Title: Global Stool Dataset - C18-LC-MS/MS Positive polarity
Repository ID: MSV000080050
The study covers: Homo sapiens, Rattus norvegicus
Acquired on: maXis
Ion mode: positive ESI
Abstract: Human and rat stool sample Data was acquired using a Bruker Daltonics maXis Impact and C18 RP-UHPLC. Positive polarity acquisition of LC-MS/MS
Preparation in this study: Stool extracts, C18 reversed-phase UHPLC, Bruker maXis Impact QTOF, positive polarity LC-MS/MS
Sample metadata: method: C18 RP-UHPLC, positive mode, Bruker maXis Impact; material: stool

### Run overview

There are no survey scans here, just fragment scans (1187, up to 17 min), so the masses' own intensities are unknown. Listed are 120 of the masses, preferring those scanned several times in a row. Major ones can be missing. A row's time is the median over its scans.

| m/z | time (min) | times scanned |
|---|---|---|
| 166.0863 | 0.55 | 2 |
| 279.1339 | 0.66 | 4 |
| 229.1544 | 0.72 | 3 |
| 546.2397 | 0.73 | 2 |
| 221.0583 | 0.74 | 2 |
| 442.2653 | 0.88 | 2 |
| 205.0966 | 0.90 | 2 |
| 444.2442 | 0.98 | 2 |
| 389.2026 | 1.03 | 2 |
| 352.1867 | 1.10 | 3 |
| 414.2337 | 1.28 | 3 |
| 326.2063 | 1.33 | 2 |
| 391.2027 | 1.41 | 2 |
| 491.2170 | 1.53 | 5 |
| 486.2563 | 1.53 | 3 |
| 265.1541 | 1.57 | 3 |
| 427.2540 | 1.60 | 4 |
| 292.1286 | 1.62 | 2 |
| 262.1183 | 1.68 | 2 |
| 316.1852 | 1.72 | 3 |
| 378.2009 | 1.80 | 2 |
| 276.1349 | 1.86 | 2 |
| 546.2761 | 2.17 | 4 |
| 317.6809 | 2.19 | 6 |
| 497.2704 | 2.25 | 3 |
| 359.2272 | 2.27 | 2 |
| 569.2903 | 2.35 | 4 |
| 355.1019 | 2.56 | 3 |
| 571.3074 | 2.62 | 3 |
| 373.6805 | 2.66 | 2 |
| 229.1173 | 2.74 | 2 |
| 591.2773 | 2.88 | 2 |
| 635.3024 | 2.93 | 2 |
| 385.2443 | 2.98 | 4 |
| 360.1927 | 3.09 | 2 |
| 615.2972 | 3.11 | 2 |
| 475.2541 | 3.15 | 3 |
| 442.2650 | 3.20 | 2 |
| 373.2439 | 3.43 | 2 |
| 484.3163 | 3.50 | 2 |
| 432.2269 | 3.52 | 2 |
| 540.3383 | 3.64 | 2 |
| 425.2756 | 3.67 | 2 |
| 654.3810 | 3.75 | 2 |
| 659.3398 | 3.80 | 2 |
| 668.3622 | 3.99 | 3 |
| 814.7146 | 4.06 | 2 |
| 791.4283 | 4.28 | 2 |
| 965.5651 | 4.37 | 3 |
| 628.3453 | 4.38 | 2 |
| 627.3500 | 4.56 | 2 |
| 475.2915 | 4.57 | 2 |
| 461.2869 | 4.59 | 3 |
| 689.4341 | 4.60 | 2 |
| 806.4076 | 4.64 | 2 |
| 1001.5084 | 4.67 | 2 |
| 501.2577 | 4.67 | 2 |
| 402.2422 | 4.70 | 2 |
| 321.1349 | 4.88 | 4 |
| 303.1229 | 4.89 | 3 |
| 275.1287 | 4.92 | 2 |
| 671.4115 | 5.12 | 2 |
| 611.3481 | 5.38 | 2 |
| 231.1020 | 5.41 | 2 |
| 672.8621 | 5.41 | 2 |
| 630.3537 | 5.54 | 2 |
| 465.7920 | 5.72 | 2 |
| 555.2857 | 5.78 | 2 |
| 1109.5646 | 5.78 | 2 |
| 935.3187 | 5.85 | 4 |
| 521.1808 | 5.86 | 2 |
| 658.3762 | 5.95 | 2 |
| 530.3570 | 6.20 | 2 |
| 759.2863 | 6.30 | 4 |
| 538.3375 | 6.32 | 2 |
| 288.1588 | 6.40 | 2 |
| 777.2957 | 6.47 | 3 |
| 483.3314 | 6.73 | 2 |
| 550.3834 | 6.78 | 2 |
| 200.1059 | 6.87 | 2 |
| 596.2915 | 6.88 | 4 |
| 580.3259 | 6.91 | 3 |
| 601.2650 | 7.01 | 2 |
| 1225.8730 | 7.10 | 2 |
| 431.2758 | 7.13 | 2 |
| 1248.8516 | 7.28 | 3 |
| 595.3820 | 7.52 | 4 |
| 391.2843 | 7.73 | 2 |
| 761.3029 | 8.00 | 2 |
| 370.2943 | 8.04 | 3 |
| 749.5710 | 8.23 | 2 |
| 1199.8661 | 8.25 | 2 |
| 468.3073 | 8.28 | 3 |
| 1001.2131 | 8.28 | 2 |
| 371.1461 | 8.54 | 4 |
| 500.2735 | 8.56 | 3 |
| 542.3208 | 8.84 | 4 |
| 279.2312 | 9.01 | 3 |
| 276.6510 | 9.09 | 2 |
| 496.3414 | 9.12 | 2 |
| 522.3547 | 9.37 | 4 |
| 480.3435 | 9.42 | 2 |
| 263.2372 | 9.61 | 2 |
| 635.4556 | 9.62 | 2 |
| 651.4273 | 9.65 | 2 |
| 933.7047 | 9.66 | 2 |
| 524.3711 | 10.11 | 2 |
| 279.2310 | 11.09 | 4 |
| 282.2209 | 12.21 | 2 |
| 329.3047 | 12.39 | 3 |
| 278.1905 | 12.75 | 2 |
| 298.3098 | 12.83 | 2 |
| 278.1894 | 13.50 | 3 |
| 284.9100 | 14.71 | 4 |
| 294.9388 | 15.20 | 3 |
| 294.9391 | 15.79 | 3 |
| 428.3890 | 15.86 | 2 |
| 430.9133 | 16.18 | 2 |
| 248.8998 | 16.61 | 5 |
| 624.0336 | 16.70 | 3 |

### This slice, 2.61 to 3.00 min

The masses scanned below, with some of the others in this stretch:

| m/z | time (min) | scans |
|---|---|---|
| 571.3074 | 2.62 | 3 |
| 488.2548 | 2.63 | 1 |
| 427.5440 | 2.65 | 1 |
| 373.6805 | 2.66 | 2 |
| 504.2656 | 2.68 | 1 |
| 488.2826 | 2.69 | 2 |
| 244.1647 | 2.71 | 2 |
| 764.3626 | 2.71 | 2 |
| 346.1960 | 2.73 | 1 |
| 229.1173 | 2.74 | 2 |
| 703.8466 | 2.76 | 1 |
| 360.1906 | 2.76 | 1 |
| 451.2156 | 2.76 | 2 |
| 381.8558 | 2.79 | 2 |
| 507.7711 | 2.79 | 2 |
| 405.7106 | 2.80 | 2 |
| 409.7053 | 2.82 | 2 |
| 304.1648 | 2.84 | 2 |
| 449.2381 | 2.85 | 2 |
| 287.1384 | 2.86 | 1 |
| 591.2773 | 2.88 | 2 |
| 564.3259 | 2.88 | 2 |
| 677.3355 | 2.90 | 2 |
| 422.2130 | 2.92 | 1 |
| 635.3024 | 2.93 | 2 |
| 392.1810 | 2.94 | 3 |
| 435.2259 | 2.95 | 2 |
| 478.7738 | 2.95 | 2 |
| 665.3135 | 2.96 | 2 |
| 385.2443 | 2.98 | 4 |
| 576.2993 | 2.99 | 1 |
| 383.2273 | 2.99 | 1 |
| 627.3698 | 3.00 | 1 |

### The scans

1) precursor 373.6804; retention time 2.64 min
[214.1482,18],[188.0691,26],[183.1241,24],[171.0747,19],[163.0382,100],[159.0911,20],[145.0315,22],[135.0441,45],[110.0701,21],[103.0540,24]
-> By mass alone: 159.0911 C10H11N2+, 103.0540 C8H7+. Possible markers: 159.0911 (tryptophan immonium). Formula: undetermined. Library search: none.

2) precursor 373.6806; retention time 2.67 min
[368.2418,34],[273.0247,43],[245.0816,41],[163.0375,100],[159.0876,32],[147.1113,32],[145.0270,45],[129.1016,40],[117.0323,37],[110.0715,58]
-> Formula: undetermined. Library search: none.

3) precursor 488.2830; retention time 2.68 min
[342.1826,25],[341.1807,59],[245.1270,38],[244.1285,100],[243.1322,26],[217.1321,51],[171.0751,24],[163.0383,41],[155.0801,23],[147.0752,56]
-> By mass alone: 147.0752 C5H11N2O3+. Formula: undetermined. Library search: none.

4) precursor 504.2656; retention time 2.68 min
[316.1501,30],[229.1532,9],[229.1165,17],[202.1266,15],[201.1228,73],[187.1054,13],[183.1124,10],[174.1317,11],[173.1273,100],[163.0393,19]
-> Tentative composition C21H38N5O9+.
Ranked candidates for C21H37N5O9 [M+H]+:
  0.06 CC(C)CC(NC(=O)C(N)C(C)C)C(=O)NC(CO)C(=O)NC(CCC(=O)O)C(=O)NCC(=O)O
  0.04 CC(C)CC(NC(=O)CNC(=O)C(CC(=O)O)NC(=O)C(NC(=O)C(N)C(C)O)C(C)C)C(=O)O (in silico)
  0.90 other
Peaks:
  163.0393: C9H7O3+
  173.1273: C8H17N2O2+
  183.1124: C9H15N2O2+
  201.1228: C9H17N2O3+
  229.1532: C11H21N2O3+
  316.1501: C13H22N3O6+

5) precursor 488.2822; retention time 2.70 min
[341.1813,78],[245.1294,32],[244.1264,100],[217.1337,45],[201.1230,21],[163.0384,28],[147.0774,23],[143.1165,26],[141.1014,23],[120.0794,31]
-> Formula: undetermined. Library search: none.

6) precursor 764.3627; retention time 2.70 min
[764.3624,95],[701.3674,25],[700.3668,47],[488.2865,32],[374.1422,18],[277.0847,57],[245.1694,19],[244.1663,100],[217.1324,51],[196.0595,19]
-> C35H54N7O10S+; most likely C35H53N7O10S as [M+H]+. No structure assigned.
Peaks:
  217.1324: C13H17N2O+
  764.3624: precursor

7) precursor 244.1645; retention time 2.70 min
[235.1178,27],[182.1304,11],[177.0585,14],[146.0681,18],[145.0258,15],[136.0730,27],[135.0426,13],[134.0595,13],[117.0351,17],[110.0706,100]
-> By mass alone: 110.0706 C5H8N3+. Possible markers: 110.0706 (histidine immonium). Formula: undetermined. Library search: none.

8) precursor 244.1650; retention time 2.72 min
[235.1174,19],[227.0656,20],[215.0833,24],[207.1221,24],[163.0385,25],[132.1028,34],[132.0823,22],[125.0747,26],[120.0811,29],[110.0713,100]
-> Formula: undetermined. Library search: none.

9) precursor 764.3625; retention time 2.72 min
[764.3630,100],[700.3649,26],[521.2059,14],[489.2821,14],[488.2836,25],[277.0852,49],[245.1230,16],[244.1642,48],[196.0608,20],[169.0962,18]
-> C35H54N7O10S+; most likely C35H53N7O10S as [M+H]+. No structure assigned. A better scan would help confirm this.
Peaks:
  169.0962: C8H13N2O2+
  244.1642: C11H22N3O3+
  245.1230: C9H17N4O4+
  521.2059: C24H33N4O7S+
  764.3630: precursor

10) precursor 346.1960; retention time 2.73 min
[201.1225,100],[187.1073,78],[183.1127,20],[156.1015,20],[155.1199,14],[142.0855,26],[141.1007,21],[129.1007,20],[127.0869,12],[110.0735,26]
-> Tentative composition C15H28N3O6+. A better scan would help confirm this.
Ranked candidates for C15H27N3O6 [M+H]+:
  0.10 Val-Asp-Ile, CCC(C)C(NC(=O)C(CC(=O)O)NC(=O)C(N)C(C)C)C(=O)O
  0.04 Asp-Val-Leu, CC(C)CC(NC(=O)C(NC(=O)C(N)CC(=O)O)C(C)C)C(=O)O
  0.03 Leu-Asp-Val, CC(C)CC(N)C(=O)NC(CC(=O)O)C(=O)NC(C(=O)O)C(C)C
  0.83 other
Peaks:
  127.0869: C6H11N2O+
  142.0855: C7H12NO2+
  156.1015: C8H14NO2+
  183.1127: C9H15N2O2+
  187.1073: C8H15N2O3+
  201.1225: C9H17N2O3+

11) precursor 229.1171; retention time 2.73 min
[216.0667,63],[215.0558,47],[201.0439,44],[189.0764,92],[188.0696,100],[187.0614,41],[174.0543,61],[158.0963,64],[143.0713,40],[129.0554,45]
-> Formula: undetermined. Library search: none.

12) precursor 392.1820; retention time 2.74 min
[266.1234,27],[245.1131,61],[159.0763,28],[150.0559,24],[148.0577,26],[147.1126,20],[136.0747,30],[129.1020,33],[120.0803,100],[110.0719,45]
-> By mass alone: 120.0803 C8H10N+. Possible markers: 120.0803 (phenylalanine immonium). Formula: undetermined. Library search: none.

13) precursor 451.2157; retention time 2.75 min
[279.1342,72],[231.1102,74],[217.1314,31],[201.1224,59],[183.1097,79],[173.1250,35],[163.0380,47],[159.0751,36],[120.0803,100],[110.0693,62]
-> By mass alone: 120.0803 C8H10N+. Possible markers: 120.0803 (phenylalanine immonium). Formula: undetermined. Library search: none.

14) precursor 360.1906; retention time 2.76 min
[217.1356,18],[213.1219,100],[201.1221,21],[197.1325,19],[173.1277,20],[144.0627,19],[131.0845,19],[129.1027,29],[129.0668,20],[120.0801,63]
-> Tentative composition C19H26N3O4+.
Ranked candidates for C19H25N3O4 [M+H]+:
  0.34 Phe-Pro-Pro, NC(Cc1ccccc1)C(=O)N1CCCC1C(=O)N1CCCC1C(=O)O
  0.03 Pro-Phe-Pro, O=C(NC(Cc1ccccc1)C(=O)N1CCCC1C(=O)O)C1CCCN1
  0.63 other
Peaks:
  120.0801: C8H10N+
  129.1027: C6H13N2O+
  131.0845: C10H11+
  173.1277: C8H17N2O2+
  197.1325: C15H17+
  201.1221: C9H17N2O3+
  213.1219: C10H17N2O3+

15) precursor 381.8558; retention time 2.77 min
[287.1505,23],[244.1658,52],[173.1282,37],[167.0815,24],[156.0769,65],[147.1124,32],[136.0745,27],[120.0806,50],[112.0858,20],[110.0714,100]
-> Tentative composition C10H10Br2NOS2+. Some main peaks are unassigned, so the spectrum may be mixed.

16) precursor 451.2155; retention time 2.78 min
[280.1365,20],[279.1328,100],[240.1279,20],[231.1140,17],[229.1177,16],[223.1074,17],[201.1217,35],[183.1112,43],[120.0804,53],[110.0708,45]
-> By mass alone: 120.0804 C8H10N+. Possible markers: 120.0804 (phenylalanine immonium). Formula: undetermined. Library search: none.

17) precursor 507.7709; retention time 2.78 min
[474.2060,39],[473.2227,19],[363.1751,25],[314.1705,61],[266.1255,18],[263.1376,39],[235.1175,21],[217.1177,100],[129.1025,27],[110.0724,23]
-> By mass alone: 129.1025 C6H13N2O+. Formula: undetermined. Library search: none.

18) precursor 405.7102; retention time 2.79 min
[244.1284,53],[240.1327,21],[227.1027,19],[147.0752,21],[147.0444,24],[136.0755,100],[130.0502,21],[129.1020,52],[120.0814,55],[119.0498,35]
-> By mass alone: 147.0752 C5H11N2O3+, 130.0502 C5H8NO3+, 120.0814 C8H10N+. Possible markers: 120.0814 (phenylalanine immonium). Formula: undetermined. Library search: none.

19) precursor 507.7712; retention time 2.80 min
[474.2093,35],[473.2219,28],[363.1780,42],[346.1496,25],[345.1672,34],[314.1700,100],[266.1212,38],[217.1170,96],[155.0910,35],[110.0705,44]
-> By mass alone: 110.0705 C5H8N3+. Possible markers: 110.0705 (histidine immonium). Formula: undetermined. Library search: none.

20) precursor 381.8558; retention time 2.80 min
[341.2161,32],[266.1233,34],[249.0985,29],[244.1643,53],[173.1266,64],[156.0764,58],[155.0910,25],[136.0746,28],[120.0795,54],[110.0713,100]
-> Formula: undetermined. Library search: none.

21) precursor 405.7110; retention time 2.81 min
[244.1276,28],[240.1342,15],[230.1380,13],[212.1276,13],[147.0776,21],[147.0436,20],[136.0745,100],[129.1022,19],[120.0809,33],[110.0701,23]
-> By mass alone: 120.0809 C8H10N+. Possible markers: 120.0809 (phenylalanine immonium). Formula: undetermined. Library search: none.

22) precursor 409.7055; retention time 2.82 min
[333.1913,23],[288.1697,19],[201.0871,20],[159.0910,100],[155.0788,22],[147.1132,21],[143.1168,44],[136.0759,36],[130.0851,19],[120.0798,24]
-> By mass alone: 159.0910 C10H11N2+, 136.0759 C8H10NO+, 120.0798 C8H10N+. Possible markers: 159.0910 (tryptophan immonium), 136.0759 (tyrosine immonium), 120.0798 (phenylalanine immonium). Formula: undetermined. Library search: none.

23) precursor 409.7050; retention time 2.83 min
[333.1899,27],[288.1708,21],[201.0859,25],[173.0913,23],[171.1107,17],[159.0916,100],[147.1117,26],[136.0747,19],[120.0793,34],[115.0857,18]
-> By mass alone: 173.0913 C7H13N2O3+, 147.1117 C6H15N2O2+, 115.0857 C5H11N2O+. Formula: undetermined. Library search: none.

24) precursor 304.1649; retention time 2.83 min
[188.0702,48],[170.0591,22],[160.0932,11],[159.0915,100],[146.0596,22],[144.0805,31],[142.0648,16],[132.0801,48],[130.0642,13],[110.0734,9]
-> C16H22N3O3+; most likely C16H21N3O3 as [M+H]+. No structure assigned. Class: Carboxylic acids and derivatives. A better scan would help confirm this.
Ranked candidates for C16H21N3O3 [M+H]+:
  0.41 tryptophylvaline, CC(C)C(NC(=O)C(N)Cc1c[nH]c2ccccc12)C(=O)O
  0.15 Val-trp, CC(C)C(N)C(=O)NC(Cc1c[nH]c2ccccc12)C(=O)O
  0.44 other
Peaks:
  130.0642: C9H8N+
  132.0801: C9H10N+
  142.0648: C10H8N+
  144.0805: C10H10N+
  146.0596: C9H8NO+
  159.0915: C10H11N2+
  170.0591: C11H8NO+
  188.0702: C11H10NO2+

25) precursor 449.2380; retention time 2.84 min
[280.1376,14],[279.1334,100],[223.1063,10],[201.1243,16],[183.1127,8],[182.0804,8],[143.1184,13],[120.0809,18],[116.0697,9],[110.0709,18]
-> By mass alone: 143.1184 C7H15N2O+, 120.0809 C8H10N+, 116.0697 C5H10NO2+. Possible markers: 120.0809 (phenylalanine immonium). Formula: undetermined. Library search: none.

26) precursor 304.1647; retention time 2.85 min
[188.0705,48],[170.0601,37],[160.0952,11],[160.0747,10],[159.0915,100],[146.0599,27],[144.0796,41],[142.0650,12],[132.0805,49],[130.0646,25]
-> Tentatively Val-trp, CC(C)C(N)C(=O)NC(Cc1c[nH]c2ccccc12)C(=O)O or a related isomer (C16H21N3O3, [M+H]+).
Peaks:
  130.0646: C9H8N+
  132.0805: C9H10N+
  142.0650: C10H8N+
  144.0796: C10H10N+
  146.0599: C9H8NO+
  159.0915: C10H11N2+
  160.0747: C10H10NO+
  170.0601: C11H8NO+
  188.0705: C11H10NO2+

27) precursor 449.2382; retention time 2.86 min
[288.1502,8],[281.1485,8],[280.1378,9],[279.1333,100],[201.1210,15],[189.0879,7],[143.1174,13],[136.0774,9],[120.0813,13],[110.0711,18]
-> Tentative composition C22H33N4O6+.
Peaks:
  110.0711: C5H8N3+
  120.0813: C8H10N+
  143.1174: C7H15N2O+
  279.1333: C14H19N2O4+
  281.1485: C14H21N2O4+

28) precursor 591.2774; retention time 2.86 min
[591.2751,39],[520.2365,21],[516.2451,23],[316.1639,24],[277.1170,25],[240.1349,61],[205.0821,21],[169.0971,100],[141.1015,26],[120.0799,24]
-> Losses from the precursor: C2H5NO2 to 516.2451. By mass alone: 120.0799 C8H10N+. Possible markers: 120.0799 (phenylalanine immonium). Formula: undetermined. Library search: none.

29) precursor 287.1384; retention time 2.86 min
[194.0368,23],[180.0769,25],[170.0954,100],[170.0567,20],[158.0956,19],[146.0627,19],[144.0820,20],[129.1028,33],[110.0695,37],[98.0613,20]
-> Appears at about the same time as scan 26, and the two masses fit one molecule, C16H21N3O3, as [M+H]+ there and [M+H-NH3]+ here. So this ion is probably C16H19N2O3+.

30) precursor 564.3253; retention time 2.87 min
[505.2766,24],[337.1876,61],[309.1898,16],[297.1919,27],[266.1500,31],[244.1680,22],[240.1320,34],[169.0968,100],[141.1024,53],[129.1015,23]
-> By mass alone: 141.1024 C7H13N2O+. Formula: undetermined. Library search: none.

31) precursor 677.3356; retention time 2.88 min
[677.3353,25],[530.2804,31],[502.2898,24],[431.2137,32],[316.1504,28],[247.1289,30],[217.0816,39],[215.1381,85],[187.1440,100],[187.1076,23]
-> Tentative formulas, best first: C37H49N4O6S+, score 0.08. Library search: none.

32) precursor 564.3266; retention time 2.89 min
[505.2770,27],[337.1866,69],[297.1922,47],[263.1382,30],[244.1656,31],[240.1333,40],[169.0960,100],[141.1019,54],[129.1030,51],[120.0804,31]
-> By mass alone: 129.1030 C6H13N2O+, 120.0804 C8H10N+. Possible markers: 120.0804 (phenylalanine immonium). Formula: undetermined. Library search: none.

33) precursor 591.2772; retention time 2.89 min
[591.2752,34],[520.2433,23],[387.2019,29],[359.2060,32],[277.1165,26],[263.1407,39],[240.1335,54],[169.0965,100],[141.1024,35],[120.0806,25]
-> By mass alone: 141.1024 C7H13N2O+, 120.0806 C8H10N+. Possible markers: 120.0806 (phenylalanine immonium). Formula: undetermined. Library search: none.

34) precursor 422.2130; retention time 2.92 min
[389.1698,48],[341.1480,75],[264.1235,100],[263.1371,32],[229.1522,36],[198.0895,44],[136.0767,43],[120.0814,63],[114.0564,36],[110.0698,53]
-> By mass alone: 120.0814 C8H10N+. Possible markers: 120.0814 (phenylalanine immonium). Formula: undetermined. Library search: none.

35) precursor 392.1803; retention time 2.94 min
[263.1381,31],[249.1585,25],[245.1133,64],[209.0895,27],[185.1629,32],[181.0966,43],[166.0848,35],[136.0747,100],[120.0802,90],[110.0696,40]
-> Losses from the precursor: C5H7NO3 to 263.1381. By mass alone: 120.0802 C8H10N+. Possible markers: 120.0802 (phenylalanine immonium). Tentative formulas, best first: C19H26N3O6+, score 0.25. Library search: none.

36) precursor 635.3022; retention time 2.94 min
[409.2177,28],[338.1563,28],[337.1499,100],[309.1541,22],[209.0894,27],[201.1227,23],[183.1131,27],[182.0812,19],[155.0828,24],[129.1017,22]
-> Tentatively CC(C)C(NC(=O)C(CCC(N)=O)NC(=O)C1CCCN1C(=O)C(N)CCC(=O)O)C(=O)NC(Cc1ccc(O)cc1)C(=O)O or a related isomer (C29H42N6O10, [M+H]+). A better scan would help confirm this.
Peaks:
  129.1017: C6H13N2O+
  182.0812: C9H12NO3+
  183.1131: C9H15N2O2+
  201.1227: C9H17N2O3+

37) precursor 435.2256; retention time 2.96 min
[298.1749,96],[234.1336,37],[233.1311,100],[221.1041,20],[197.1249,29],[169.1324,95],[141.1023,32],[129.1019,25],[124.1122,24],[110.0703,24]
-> By mass alone: 141.1023 C7H13N2O+, 124.1122 C8H14N+. Formula: undetermined. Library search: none.

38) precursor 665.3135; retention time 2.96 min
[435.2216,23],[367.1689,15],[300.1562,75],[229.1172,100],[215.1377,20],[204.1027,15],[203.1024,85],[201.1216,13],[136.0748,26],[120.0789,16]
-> C30H45N6O11+; most likely C30H44N6O11 as [M+H]+. No structure assigned.
Ranked candidates for C30H44N6O11 [M+H]+:
  0.10 CC(C)CC(N)C(=O)NC(CC(=O)O)C(=O)NC(C)C(=O)NC(Cc1ccc(O)cc1)C(=O)N1CCCC1C(=O)NC(CO)C(=O)O (in silico)
  0.90 other
Peaks:
  136.0748: C8H10NO+
  215.1377: C10H19N2O3+
  229.1172: C10H17N2O4+

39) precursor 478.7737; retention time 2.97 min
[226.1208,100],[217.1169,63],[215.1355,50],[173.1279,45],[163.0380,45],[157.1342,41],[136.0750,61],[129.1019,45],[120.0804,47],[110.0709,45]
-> By mass alone: 157.1342 C8H17N2O+, 120.0804 C8H10N+. Possible markers: 120.0804 (phenylalanine immonium). Formula: undetermined. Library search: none.

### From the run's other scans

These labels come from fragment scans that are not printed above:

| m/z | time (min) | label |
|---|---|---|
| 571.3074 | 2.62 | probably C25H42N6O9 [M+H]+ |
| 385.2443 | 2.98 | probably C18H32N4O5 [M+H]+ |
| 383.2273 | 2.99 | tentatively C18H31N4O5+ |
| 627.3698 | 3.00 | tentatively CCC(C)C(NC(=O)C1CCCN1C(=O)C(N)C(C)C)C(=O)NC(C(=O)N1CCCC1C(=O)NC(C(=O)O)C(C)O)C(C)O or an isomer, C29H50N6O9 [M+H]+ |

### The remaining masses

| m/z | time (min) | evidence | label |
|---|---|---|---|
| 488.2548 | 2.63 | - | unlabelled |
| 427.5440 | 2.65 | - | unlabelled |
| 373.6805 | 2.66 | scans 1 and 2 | unlabelled |
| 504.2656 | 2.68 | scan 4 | tentatively C21H38N5O9+ |
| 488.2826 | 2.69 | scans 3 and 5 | unlabelled |
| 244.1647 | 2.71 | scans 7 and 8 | unlabelled |
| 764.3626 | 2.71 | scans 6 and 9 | probably C35H53N7O10S [M+H]+ |
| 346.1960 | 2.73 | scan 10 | tentatively C15H28N3O6+ |
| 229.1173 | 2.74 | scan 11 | unlabelled |
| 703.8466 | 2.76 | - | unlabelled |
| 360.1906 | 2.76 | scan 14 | tentatively C19H26N3O4+ |
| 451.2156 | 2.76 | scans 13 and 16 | unlabelled |
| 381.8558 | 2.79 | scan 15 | tentatively C10H10Br2NOS2+ (the spectrum may be mixed) |
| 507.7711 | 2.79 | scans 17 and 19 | unlabelled |
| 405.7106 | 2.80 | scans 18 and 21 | unlabelled |
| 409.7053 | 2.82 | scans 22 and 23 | unlabelled |
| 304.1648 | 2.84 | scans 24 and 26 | tentatively Val-trp or an isomer, C16H21N3O3 [M+H]+ |
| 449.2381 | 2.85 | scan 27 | tentatively C22H33N4O6+ |
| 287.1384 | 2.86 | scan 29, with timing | probably [M+H-NH3]+ of the molecule that gives 304.1648 (tentatively Val-trp or an isomer) |
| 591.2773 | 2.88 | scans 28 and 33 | unlabelled |
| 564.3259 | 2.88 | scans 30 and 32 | unlabelled |
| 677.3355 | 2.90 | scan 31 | unlabelled |
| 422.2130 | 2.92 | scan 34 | unlabelled |
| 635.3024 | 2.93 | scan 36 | tentatively CC(C)C(NC(=O)C(CCC(N)=O)NC(=O)C1CCCN1C(=O)C(N)CCC(=O)O)C(=O)NC(Cc1ccc(O)cc1)C(=O)O or an isomer, C29H42N6O10 [M+H]+ |
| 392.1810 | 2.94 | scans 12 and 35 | unlabelled |
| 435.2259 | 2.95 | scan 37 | unlabelled |
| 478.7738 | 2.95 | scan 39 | unlabelled |
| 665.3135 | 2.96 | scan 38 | probably C30H44N6O11 [M+H]+ |
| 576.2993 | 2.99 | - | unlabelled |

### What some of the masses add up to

- At 2.84 min, 2 masses probably come from one molecule, tentatively Val-trp or an isomer (C16H21N3O3): 304.1648 [M+H]+ and 287.1384 [M+H-NH3]+.